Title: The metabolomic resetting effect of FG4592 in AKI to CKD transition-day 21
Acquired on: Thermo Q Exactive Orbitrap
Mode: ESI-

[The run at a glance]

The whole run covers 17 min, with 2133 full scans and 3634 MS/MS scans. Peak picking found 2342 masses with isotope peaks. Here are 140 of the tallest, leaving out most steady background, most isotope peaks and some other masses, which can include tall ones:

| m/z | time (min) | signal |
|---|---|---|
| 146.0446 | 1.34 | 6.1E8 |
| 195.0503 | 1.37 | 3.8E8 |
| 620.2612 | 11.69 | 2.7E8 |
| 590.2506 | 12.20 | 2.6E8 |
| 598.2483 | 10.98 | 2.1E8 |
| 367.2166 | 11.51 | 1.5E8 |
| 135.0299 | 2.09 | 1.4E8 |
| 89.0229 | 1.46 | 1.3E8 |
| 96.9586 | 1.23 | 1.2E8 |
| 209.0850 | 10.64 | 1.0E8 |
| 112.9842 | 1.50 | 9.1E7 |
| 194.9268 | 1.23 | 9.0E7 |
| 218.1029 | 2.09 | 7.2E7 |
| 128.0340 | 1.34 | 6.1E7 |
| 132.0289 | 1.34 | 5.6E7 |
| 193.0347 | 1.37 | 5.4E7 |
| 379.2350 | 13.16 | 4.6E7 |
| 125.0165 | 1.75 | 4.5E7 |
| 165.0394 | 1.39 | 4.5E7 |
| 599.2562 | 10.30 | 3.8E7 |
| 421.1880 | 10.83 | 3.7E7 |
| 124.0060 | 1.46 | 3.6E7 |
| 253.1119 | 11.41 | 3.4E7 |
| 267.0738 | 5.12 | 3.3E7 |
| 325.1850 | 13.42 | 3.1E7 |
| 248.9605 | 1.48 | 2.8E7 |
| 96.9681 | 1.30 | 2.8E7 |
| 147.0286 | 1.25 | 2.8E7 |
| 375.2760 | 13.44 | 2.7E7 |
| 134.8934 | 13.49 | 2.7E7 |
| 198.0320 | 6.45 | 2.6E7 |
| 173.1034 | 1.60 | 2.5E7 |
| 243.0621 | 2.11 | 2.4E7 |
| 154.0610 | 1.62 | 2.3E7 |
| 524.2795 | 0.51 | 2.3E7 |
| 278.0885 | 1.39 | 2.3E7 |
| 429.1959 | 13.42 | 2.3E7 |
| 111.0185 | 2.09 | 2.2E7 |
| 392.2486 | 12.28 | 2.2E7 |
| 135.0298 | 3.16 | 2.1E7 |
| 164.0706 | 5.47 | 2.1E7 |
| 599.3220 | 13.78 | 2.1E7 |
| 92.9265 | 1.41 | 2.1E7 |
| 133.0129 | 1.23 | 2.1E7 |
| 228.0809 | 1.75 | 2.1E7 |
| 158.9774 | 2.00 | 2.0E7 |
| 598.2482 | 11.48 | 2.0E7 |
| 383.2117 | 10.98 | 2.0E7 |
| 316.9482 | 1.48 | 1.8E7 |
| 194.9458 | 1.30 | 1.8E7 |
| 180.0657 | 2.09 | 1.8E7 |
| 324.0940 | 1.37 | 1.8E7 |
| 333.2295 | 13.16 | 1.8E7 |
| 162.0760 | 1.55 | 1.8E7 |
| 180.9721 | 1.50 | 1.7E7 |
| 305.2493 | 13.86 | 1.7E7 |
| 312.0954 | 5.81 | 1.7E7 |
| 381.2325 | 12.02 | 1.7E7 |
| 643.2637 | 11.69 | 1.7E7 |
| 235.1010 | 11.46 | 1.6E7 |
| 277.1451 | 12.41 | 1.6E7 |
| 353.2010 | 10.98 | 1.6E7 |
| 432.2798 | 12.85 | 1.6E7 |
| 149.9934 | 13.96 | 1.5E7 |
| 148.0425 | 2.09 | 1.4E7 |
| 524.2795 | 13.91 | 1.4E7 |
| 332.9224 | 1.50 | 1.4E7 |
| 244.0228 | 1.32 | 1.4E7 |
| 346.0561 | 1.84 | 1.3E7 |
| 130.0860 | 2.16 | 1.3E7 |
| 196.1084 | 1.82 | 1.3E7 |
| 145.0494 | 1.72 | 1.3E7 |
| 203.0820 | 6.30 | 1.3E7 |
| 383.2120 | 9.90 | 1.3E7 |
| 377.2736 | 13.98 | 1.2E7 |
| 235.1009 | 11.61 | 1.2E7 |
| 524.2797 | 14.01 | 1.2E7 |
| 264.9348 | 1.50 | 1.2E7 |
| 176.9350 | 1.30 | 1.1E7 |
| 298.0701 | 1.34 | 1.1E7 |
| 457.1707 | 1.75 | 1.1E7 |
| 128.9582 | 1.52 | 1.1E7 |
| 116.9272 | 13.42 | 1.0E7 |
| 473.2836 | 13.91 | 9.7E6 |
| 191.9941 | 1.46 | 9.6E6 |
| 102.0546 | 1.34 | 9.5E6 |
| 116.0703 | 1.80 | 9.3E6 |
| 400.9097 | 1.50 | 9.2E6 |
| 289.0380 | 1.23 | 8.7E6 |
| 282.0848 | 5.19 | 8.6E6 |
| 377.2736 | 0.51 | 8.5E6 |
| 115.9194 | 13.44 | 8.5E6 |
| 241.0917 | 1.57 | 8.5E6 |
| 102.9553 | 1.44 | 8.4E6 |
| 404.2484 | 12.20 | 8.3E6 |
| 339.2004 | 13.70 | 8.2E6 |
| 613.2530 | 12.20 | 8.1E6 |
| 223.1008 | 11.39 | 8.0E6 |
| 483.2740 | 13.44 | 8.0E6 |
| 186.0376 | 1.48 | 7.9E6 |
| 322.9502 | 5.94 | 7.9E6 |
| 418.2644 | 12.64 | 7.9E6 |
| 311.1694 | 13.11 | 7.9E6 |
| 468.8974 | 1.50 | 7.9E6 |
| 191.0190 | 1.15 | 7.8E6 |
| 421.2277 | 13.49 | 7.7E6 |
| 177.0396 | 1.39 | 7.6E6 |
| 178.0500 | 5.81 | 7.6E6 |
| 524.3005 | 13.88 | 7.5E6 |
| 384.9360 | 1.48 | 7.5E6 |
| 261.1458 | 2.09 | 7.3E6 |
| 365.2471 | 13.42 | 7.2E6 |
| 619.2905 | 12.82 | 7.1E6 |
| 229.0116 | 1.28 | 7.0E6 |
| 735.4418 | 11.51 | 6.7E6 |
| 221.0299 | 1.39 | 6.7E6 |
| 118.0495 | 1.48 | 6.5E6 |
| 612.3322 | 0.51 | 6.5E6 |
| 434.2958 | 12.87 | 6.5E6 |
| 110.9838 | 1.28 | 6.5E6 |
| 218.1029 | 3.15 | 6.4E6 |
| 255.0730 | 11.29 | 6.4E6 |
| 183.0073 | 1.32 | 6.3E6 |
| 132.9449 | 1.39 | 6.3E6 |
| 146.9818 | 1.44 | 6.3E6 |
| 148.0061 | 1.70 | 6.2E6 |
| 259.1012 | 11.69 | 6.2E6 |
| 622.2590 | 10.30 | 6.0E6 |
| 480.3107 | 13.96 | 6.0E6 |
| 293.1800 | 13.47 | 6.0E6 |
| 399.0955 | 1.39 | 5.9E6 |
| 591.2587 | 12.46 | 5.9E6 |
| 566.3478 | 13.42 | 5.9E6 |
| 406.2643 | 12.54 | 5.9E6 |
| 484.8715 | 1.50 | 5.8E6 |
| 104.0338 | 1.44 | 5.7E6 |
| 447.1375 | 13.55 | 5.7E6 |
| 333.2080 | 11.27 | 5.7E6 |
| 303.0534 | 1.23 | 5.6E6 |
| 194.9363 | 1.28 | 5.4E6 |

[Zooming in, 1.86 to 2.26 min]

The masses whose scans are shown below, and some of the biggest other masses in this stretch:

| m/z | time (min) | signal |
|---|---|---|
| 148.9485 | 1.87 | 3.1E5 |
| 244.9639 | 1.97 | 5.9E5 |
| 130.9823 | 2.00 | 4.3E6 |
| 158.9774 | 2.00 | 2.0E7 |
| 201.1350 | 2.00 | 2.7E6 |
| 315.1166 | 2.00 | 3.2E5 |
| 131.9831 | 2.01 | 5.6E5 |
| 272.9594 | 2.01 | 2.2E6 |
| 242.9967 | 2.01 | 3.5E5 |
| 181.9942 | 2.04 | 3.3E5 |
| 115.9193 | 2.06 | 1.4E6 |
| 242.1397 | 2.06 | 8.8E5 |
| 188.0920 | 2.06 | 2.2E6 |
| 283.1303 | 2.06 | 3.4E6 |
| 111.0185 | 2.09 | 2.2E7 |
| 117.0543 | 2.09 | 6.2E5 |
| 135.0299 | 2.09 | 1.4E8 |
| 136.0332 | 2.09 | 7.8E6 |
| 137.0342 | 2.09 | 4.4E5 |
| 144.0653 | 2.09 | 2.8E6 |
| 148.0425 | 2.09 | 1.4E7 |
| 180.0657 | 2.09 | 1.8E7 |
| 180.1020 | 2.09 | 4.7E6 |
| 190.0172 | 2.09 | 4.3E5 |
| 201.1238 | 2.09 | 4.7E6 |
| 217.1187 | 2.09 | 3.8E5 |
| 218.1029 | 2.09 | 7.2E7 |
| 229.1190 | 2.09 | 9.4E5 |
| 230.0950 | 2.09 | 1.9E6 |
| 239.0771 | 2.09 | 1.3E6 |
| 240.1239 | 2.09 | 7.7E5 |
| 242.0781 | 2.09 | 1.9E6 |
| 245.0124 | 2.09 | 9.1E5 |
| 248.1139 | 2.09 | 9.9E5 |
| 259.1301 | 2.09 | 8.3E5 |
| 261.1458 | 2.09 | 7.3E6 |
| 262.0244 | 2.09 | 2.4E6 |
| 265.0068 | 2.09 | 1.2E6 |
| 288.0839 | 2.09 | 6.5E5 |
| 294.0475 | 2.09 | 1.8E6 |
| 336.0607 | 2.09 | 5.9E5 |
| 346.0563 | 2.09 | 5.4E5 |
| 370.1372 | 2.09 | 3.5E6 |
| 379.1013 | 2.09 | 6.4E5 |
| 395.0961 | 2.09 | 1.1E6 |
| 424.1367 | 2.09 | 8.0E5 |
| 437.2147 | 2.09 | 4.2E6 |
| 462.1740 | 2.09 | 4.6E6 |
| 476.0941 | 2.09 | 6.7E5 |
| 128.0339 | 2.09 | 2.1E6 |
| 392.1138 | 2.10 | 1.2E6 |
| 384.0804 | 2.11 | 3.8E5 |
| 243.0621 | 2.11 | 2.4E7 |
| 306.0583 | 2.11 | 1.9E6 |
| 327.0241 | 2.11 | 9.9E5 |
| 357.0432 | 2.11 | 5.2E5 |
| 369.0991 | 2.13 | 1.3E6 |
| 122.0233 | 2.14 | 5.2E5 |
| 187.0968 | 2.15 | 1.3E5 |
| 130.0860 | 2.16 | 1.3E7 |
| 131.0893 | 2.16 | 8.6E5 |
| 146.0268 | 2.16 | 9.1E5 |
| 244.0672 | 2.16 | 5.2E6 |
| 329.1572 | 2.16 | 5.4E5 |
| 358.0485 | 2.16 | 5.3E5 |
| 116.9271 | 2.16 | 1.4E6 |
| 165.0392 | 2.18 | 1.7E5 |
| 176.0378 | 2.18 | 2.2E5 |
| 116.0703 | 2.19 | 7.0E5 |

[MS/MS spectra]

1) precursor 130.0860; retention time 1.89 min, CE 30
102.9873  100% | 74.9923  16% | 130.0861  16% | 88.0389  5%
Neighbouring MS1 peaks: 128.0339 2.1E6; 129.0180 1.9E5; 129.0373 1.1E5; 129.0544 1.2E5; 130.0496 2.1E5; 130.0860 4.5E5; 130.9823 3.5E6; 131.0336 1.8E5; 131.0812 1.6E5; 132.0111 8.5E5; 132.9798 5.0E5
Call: Ion C6H12NO2-, likely [M-H]- of C6H13NO2; structure open. Much of the strong signal is not assigned to this ion.

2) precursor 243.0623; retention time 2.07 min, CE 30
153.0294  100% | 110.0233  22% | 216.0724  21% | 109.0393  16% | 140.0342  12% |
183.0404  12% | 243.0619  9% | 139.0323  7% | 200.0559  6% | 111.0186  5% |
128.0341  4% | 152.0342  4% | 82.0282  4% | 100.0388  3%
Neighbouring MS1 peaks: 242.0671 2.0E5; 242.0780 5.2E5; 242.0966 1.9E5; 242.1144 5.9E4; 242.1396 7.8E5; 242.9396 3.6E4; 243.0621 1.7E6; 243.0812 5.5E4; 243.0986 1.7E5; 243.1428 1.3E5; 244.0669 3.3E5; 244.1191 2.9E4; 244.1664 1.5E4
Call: Tentative: Pseudouridine (C9H12N2O6, [M-H]-), C1(O)C(c2c[nH]c(=O)[nH]c2=O)OC(CO)C1O, or a close isomer.
Annotated peaks:
- m/z 243.0619 precursor
- m/z 183.0404 C7H7N2O4- loss of C2H4O2
- m/z 153.0294 C6H5N2O3- loss of C3H6O3
- m/z 140.0342 C6H6NO3-
- m/z 111.0186 C4H3N2O2-
- m/z 110.0233 C5H4NO2-

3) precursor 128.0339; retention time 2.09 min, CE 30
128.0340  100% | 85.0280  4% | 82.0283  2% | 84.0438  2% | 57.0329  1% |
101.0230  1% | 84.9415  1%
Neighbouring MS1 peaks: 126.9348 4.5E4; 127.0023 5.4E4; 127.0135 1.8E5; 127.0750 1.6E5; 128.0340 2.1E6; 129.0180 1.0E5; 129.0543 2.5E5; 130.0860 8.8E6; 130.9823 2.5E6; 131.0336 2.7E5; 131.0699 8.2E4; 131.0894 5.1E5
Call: Ion formula C5H6NO3-; adduct and structure open.
Annotated peaks:
- m/z 128.0340 precursor
- m/z 101.0230 C4H5O3- loss of HCN
- m/z 85.0280 C4H5O2- loss of HNCO
- m/z 84.0438 C4H6NO- loss of CO2
- m/z 82.0283 C4H4NO- loss of CH2O2
- m/z 57.0329 C3H5O- loss of C2HNO2

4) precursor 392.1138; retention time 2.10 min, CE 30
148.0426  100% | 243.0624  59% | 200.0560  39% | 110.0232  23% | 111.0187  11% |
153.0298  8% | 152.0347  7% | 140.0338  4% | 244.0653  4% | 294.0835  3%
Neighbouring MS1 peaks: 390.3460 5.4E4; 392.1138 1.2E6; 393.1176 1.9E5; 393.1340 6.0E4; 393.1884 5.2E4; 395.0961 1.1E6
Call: Ion formula C13H21F3NO9-; adduct and structure open. Another ion of the same compound would help confirm this.
Annotated peaks:
- m/z 243.0624 C12H10F3O2-
- m/z 110.0232 C5H4NO2-

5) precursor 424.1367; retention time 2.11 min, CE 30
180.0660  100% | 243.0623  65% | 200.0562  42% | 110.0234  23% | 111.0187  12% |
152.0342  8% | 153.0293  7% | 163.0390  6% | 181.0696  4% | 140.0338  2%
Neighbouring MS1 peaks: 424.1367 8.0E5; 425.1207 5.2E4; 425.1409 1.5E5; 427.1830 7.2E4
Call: Candidate ion formulas, none certain: C15H26N3O9S-, score 0.11. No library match.

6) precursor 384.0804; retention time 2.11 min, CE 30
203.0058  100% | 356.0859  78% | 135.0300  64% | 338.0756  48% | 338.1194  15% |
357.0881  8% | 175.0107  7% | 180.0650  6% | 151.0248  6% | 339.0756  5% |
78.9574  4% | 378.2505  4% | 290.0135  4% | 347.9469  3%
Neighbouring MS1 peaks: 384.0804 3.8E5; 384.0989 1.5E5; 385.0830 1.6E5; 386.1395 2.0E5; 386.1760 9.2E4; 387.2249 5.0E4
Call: Mass differences fit CO to 356.0859, CH2O2 to 338.0756. Candidate ion formulas, none certain: C18H14N3O7-, score 0.15. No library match.

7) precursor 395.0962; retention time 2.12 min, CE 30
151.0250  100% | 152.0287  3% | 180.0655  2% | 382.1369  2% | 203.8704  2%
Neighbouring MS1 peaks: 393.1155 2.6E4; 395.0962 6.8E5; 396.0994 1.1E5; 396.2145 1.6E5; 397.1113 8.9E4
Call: Candidate ion formulas, none certain: C12H20N4O9P-, score 0.17. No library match.

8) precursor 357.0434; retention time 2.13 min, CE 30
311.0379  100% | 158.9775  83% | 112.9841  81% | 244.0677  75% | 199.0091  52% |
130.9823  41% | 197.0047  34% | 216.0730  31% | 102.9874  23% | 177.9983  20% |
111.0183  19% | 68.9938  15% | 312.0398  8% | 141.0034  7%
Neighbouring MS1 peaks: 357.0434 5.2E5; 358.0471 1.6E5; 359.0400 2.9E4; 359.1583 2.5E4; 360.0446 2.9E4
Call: Mass differences fit CH2O2 to 311.0379. Small ions: 111.0183 C4H3N2O2-. No formula scored well. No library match.

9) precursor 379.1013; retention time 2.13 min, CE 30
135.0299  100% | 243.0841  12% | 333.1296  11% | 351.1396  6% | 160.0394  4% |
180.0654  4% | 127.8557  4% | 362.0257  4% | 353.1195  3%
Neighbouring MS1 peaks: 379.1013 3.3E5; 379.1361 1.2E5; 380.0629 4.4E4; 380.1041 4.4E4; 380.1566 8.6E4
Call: Candidate ion formulas, none certain: C12H20N4O8P-, score 0.46. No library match.

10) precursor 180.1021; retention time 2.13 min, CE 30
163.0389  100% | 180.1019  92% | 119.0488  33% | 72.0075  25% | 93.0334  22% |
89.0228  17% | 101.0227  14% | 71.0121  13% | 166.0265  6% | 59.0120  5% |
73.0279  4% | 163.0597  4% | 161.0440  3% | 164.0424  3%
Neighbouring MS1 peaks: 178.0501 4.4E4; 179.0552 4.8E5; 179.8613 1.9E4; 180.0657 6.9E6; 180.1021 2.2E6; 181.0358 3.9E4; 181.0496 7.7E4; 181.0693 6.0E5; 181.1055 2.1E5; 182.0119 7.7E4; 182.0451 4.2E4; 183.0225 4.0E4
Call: Tentative composition C10H14NO2-. The spectrum may be mixed.

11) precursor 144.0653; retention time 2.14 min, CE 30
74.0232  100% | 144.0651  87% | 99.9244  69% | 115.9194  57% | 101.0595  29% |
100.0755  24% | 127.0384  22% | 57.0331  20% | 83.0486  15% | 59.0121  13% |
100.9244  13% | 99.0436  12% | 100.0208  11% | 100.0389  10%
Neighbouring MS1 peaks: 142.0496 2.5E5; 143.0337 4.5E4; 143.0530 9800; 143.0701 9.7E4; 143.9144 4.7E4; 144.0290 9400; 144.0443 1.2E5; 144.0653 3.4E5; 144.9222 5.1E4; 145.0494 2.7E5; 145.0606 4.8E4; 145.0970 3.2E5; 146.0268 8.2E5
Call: Ion formula C6H10NO3-; adduct and structure open.
Ranked candidates for C6H11NO3 [M-H]-:
- Allysine, NC(CCCC=O)C(=O)O, p=26%
- 5-oxo-leucine, CC(C=O)CC(N)C(=O)O, p=5%
- something else, p=69%
Annotated peaks:
- m/z 144.0651 precursor
- m/z 127.0384 C6H7O3- loss of NH3
- m/z 101.0595 C5H9O2- loss of HNCO
- m/z 100.0755 C5H10NO- loss of CO2
- m/z 100.0389 C4H6NO2- loss of C2H4O
- m/z 99.0436 C5H7O2- loss of CH3NO
- m/z 83.0486 C5H7O- loss of CH3NO2
- m/z 74.0232 C2H4NO2- loss of C4H6O
- m/z 59.0121 C2H3O2- loss of C4H7NO
- m/z 57.0331 C3H5O- loss of C3H5NO2

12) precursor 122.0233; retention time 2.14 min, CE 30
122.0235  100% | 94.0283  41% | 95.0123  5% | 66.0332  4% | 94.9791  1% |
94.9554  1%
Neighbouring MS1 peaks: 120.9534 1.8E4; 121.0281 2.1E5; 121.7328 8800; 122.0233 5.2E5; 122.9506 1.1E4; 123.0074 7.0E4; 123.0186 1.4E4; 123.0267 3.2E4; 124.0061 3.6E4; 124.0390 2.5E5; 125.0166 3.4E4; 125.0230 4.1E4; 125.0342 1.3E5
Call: Ion C6H4NO2-, likely [M-H]- of C6H5NO2; structure open.
Annotated peaks:
- m/z 122.0235 precursor
- m/z 95.0123 C5H3O2- loss of HCN
- m/z 94.0283 C5H4NO- loss of CO
- m/z 66.0332 C4H4N- loss of C2O2

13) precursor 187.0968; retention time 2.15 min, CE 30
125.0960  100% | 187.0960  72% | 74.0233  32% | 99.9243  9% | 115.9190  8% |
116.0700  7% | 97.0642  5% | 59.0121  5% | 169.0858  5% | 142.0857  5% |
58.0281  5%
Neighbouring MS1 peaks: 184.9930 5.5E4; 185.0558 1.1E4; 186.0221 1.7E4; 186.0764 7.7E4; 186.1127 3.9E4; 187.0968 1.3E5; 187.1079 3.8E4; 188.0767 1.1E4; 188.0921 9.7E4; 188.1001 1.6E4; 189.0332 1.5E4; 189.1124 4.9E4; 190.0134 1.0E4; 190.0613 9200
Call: Tentatively Azelaic acid, O=C(O)CCCCCCCC(=O)O or a related isomer (C9H16O4, [M-H]-).
Ranked candidates for C9H16O4 [M-H]-:
- Azelaic acid, O=C(O)CCCCCCCC(=O)O, p=30%
- 3,4-dimethylheptanedioic acid, CC(CCC(=O)O)C(C)CC(=O)O, p=10%
- 3,5-dimethylheptanedioic acid, CC(CC(=O)O)CC(C)CC(=O)O, p=3%
- something else, p=57%
Annotated peaks:
- m/z 187.0960 precursor
- m/z 169.0858 C9H13O3- loss of H2O
- m/z 125.0960 C8H13O- loss of CH2O3
- m/z 97.0642 C6H9O- loss of C3H6O3
- m/z 59.0121 C2H3O2-

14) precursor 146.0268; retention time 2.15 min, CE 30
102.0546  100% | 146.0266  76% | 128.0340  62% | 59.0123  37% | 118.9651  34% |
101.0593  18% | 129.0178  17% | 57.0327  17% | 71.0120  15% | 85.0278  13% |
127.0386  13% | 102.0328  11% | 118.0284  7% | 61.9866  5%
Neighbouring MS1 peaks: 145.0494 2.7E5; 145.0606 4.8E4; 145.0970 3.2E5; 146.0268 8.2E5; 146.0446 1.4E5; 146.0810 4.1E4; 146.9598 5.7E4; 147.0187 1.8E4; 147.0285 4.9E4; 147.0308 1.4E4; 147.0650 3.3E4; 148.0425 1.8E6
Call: Tentative composition C5H8NO2S-. Another ion of the same compound would help confirm this.
Annotated peaks:
- m/z 146.0266 precursor
- m/z 102.0546 C4H8NO2- loss of CS
- m/z 85.0278 C4H5O2- loss of CH3NS
- m/z 71.0120 C3H3O2- loss of C2H5NS
- m/z 59.0123 C2H3O2- loss of C3H5NS
- m/z 57.0327 C3H5O- loss of C2H3NOS

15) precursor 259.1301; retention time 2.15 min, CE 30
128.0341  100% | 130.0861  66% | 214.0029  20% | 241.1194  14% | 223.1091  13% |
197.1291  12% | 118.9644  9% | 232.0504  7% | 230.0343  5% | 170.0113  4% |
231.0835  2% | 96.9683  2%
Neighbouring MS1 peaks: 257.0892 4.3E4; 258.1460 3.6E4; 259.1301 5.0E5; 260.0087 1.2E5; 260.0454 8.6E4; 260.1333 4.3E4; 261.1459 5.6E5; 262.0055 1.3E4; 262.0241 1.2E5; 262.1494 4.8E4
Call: Tentative composition C11H19N2O5-. The call may need more than this one scan.
Annotated peaks:
- m/z 197.1291 C10H17N2O2- loss of CH2O3
- m/z 130.0861 C6H12NO2-
- m/z 128.0341 C5H6NO3-

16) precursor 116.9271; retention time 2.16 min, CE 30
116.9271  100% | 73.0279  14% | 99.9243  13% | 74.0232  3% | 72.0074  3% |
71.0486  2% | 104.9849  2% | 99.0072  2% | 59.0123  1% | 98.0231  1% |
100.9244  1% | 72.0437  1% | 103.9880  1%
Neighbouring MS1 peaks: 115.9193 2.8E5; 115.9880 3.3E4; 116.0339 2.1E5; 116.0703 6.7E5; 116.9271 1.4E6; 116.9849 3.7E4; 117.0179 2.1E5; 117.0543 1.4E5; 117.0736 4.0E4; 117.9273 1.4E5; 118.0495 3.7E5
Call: No formula scored well. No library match.

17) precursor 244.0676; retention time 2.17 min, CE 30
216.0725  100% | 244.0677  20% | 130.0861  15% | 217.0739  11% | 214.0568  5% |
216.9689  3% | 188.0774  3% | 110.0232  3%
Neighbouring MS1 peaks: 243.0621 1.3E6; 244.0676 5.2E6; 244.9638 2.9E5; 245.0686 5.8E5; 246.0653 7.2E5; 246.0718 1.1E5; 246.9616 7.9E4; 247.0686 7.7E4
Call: The ion is best explained as C7H10N5O5-.
Annotated peaks:
- m/z 244.0677 precursor
- m/z 216.0725 C6H10N5O4- loss of CO
- m/z 214.0568 C6H8N5O4- loss of CH2O

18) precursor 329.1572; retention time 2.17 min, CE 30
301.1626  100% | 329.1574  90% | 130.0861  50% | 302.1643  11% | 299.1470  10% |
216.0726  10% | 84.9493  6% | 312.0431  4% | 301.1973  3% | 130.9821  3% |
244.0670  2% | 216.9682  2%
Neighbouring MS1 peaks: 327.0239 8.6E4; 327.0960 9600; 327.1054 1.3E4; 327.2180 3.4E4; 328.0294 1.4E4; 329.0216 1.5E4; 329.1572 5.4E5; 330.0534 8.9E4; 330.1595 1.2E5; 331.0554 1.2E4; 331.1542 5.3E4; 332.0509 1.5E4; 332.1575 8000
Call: Mass differences fit CO to 301.1626, CH2O to 299.1470. No formula scored well. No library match.

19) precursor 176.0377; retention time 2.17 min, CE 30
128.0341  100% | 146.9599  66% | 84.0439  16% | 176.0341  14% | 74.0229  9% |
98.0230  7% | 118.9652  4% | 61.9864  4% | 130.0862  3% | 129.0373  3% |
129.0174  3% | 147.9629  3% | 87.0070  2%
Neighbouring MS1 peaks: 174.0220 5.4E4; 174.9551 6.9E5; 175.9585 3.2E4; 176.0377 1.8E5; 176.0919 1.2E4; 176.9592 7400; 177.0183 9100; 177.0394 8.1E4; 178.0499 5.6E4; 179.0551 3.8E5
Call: Mass differences fit CH4S to 128.0341. Small ions: 128.0341 C5H6NO3-, 74.0229 C2H4NO2-. No formula scored well. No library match.

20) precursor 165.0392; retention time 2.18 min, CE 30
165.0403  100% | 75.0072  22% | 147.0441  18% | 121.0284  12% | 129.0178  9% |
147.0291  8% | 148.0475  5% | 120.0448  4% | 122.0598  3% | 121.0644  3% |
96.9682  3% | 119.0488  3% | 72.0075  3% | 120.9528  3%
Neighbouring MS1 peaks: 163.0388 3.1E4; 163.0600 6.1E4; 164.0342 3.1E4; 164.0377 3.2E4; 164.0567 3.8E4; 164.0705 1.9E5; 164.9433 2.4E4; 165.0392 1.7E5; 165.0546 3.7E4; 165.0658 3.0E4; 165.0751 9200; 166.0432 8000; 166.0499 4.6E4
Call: Ion formula C5H9O6-; adduct and structure open.

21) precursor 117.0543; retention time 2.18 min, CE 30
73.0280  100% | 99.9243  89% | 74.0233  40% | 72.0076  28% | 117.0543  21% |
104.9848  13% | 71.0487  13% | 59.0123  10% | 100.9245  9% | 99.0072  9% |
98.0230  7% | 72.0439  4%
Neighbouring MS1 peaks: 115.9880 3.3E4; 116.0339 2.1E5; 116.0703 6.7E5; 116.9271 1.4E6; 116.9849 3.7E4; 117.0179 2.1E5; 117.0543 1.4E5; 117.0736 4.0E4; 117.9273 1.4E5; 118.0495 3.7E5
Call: Tentative composition C5H9O3-. The spectrum may be mixed.

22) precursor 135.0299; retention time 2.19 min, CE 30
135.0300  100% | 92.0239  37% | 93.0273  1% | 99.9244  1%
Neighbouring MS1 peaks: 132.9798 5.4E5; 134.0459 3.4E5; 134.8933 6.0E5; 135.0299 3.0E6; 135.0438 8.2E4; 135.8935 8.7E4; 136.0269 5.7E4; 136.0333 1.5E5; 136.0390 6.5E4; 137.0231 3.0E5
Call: Ion formula C5H3N4O-; adduct and structure open.
Annotated peaks:
- m/z 135.0300 precursor
- m/z 92.0239 C4H2N3- loss of HNCO

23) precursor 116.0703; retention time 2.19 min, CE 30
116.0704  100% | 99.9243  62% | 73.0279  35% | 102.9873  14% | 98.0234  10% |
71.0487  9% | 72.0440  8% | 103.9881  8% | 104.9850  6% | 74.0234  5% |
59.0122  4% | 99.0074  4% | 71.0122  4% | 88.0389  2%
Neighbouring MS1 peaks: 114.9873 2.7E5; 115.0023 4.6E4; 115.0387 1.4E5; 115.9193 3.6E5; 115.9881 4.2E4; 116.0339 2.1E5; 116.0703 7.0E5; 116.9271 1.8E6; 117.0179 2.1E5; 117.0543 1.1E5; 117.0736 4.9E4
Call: Ion formula C5H10NO2-; adduct and structure open.

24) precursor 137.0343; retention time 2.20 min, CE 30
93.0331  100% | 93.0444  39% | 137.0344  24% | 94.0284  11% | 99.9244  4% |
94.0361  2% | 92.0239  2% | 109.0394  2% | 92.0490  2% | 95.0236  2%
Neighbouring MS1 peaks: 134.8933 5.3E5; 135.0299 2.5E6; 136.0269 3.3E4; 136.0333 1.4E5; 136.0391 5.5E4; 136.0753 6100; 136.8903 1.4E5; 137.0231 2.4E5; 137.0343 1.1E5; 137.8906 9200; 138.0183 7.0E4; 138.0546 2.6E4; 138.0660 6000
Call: Tentative composition C6H5N2O2-. The spectrum may be mixed.

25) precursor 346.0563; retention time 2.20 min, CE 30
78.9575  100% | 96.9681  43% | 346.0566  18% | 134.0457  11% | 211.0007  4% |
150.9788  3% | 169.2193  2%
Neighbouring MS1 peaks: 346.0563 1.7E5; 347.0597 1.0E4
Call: [M-H]-, C10H14N5O7P, Nc1ncnc2c1ncn2C1OC(COP(=O)(O)O)C(O)C1O, adenosine 5'-monophosphate [level 2] Could also be 2'-Deoxyguanosine 5'-monophosphate (Nc1nc(=O)c2ncn(C3CC(O)C(COP(=O)(O)O)O3)c2[nH]1).
Annotated peaks:
- m/z 96.9681 H2O4P-
- m/z 78.9575 O3P-

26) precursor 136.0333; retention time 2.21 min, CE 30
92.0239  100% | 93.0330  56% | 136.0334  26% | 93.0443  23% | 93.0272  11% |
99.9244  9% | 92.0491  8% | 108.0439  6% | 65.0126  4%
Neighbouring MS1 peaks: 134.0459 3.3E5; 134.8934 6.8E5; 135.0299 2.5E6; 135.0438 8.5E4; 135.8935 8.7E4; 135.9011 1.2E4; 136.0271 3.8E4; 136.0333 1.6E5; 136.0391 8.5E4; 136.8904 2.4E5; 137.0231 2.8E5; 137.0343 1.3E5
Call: Tentative composition C5H3N4O-. What was isolated is the M+1 isotope of that ion. The spectrum may be mixed.

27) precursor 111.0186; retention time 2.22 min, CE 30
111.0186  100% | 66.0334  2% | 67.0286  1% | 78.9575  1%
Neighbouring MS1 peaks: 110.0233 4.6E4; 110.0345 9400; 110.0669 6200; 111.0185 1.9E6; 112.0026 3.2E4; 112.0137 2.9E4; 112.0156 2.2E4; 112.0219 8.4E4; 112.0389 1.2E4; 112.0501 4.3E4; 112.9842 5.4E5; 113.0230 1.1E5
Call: Ion C4H3N2O2-, likely [M-H]- of C4H4N2O2; structure open.

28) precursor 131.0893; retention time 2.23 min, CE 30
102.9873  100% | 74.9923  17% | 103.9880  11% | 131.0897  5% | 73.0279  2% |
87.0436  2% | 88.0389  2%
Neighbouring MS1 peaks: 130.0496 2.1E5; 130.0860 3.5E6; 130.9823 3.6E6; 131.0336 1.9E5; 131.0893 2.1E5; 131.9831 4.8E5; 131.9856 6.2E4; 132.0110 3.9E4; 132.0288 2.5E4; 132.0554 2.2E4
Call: Tentative composition C6H12NO2-. What was isolated is the M+1 isotope of that ion. The spectrum may be mixed.

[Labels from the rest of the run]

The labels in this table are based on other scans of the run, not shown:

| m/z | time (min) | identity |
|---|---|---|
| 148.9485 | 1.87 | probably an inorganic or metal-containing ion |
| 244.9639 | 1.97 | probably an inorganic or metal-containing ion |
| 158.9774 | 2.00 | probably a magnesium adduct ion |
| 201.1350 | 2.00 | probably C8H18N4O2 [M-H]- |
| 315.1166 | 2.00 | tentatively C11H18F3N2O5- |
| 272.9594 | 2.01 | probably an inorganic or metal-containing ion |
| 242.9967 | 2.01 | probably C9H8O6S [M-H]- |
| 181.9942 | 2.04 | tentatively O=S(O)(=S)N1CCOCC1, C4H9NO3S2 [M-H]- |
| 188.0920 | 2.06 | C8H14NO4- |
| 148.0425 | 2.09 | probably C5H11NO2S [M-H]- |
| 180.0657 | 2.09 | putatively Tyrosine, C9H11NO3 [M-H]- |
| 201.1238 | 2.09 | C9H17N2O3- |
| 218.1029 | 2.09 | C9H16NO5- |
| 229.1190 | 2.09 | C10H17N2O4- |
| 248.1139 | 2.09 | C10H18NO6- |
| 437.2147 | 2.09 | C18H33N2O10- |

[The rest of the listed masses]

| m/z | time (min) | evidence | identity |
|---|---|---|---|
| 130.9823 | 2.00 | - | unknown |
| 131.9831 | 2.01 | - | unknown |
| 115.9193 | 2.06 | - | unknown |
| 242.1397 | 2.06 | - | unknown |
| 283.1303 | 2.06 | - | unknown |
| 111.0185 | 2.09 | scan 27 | probably C4H4N2O2 [M-H]- |
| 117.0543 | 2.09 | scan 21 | tentatively C5H9O3- (the spectrum may be mixed) |
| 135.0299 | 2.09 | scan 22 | C5H3N4O- |
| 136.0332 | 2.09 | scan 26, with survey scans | probably an isotope peak of 135.0299 |
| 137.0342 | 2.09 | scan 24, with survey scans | probably an isotope peak of 135.0299, and not the ion that its scan alone suggests |
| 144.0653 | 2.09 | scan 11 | C6H10NO3- |
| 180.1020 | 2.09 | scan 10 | tentatively C10H14NO2- (the spectrum may be mixed) |
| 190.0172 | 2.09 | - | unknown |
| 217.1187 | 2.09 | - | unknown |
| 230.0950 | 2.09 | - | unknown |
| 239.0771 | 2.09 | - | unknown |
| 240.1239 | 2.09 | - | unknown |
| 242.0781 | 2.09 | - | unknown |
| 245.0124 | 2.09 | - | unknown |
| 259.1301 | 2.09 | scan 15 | tentatively C11H19N2O5- |
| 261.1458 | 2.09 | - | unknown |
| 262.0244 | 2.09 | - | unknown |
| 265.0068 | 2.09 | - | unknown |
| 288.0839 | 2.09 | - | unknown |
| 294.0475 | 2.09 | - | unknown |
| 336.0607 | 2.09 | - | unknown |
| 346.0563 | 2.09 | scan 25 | putatively adenosine 5'-monophosphate or an isomer, C10H14N5O7P [M-H]- |
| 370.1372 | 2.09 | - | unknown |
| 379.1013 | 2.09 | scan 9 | unknown |
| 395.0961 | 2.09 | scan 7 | unknown |
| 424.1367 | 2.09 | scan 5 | unknown |
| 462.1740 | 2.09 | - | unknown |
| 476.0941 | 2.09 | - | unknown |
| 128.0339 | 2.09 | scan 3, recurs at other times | C5H6NO3- (perhaps background, or a peak's tail) |
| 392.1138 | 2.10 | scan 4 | probably C13H21F3NO9- |
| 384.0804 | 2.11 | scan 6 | unknown |
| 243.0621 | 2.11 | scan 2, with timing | tentatively Pseudouridine or an isomer, C9H12N2O6 [M-H]-, though it may just be [M+NO3]- of the molecule that gives 180.0657 (putatively Tyrosine) |
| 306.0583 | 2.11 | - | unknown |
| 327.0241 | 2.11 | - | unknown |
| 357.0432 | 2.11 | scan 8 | unknown |
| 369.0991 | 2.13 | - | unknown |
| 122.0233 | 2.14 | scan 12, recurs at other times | probably C6H5NO2 [M-H]- (perhaps background, or a peak's tail) |
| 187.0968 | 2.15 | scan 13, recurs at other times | tentatively Azelaic acid or an isomer, C9H16O4 [M-H]- (perhaps background, or a peak's tail) |
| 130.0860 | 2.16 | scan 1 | probably C6H13NO2 [M-H]- (the spectrum may be mixed) |
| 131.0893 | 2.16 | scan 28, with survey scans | probably an isotope peak of 130.0860 |
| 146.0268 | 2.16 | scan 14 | tentatively C5H8NO2S- |
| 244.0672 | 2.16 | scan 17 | C7H10N5O5- |
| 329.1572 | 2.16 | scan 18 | unknown |
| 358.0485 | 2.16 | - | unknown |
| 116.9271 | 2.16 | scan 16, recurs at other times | unknown (perhaps background, or a peak's tail) |
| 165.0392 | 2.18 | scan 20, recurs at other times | probably C5H9O6- (perhaps background, or a peak's tail) |
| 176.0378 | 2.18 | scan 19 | unknown |
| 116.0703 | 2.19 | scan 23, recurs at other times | probably C5H10NO2- (perhaps background, or a peak's tail) |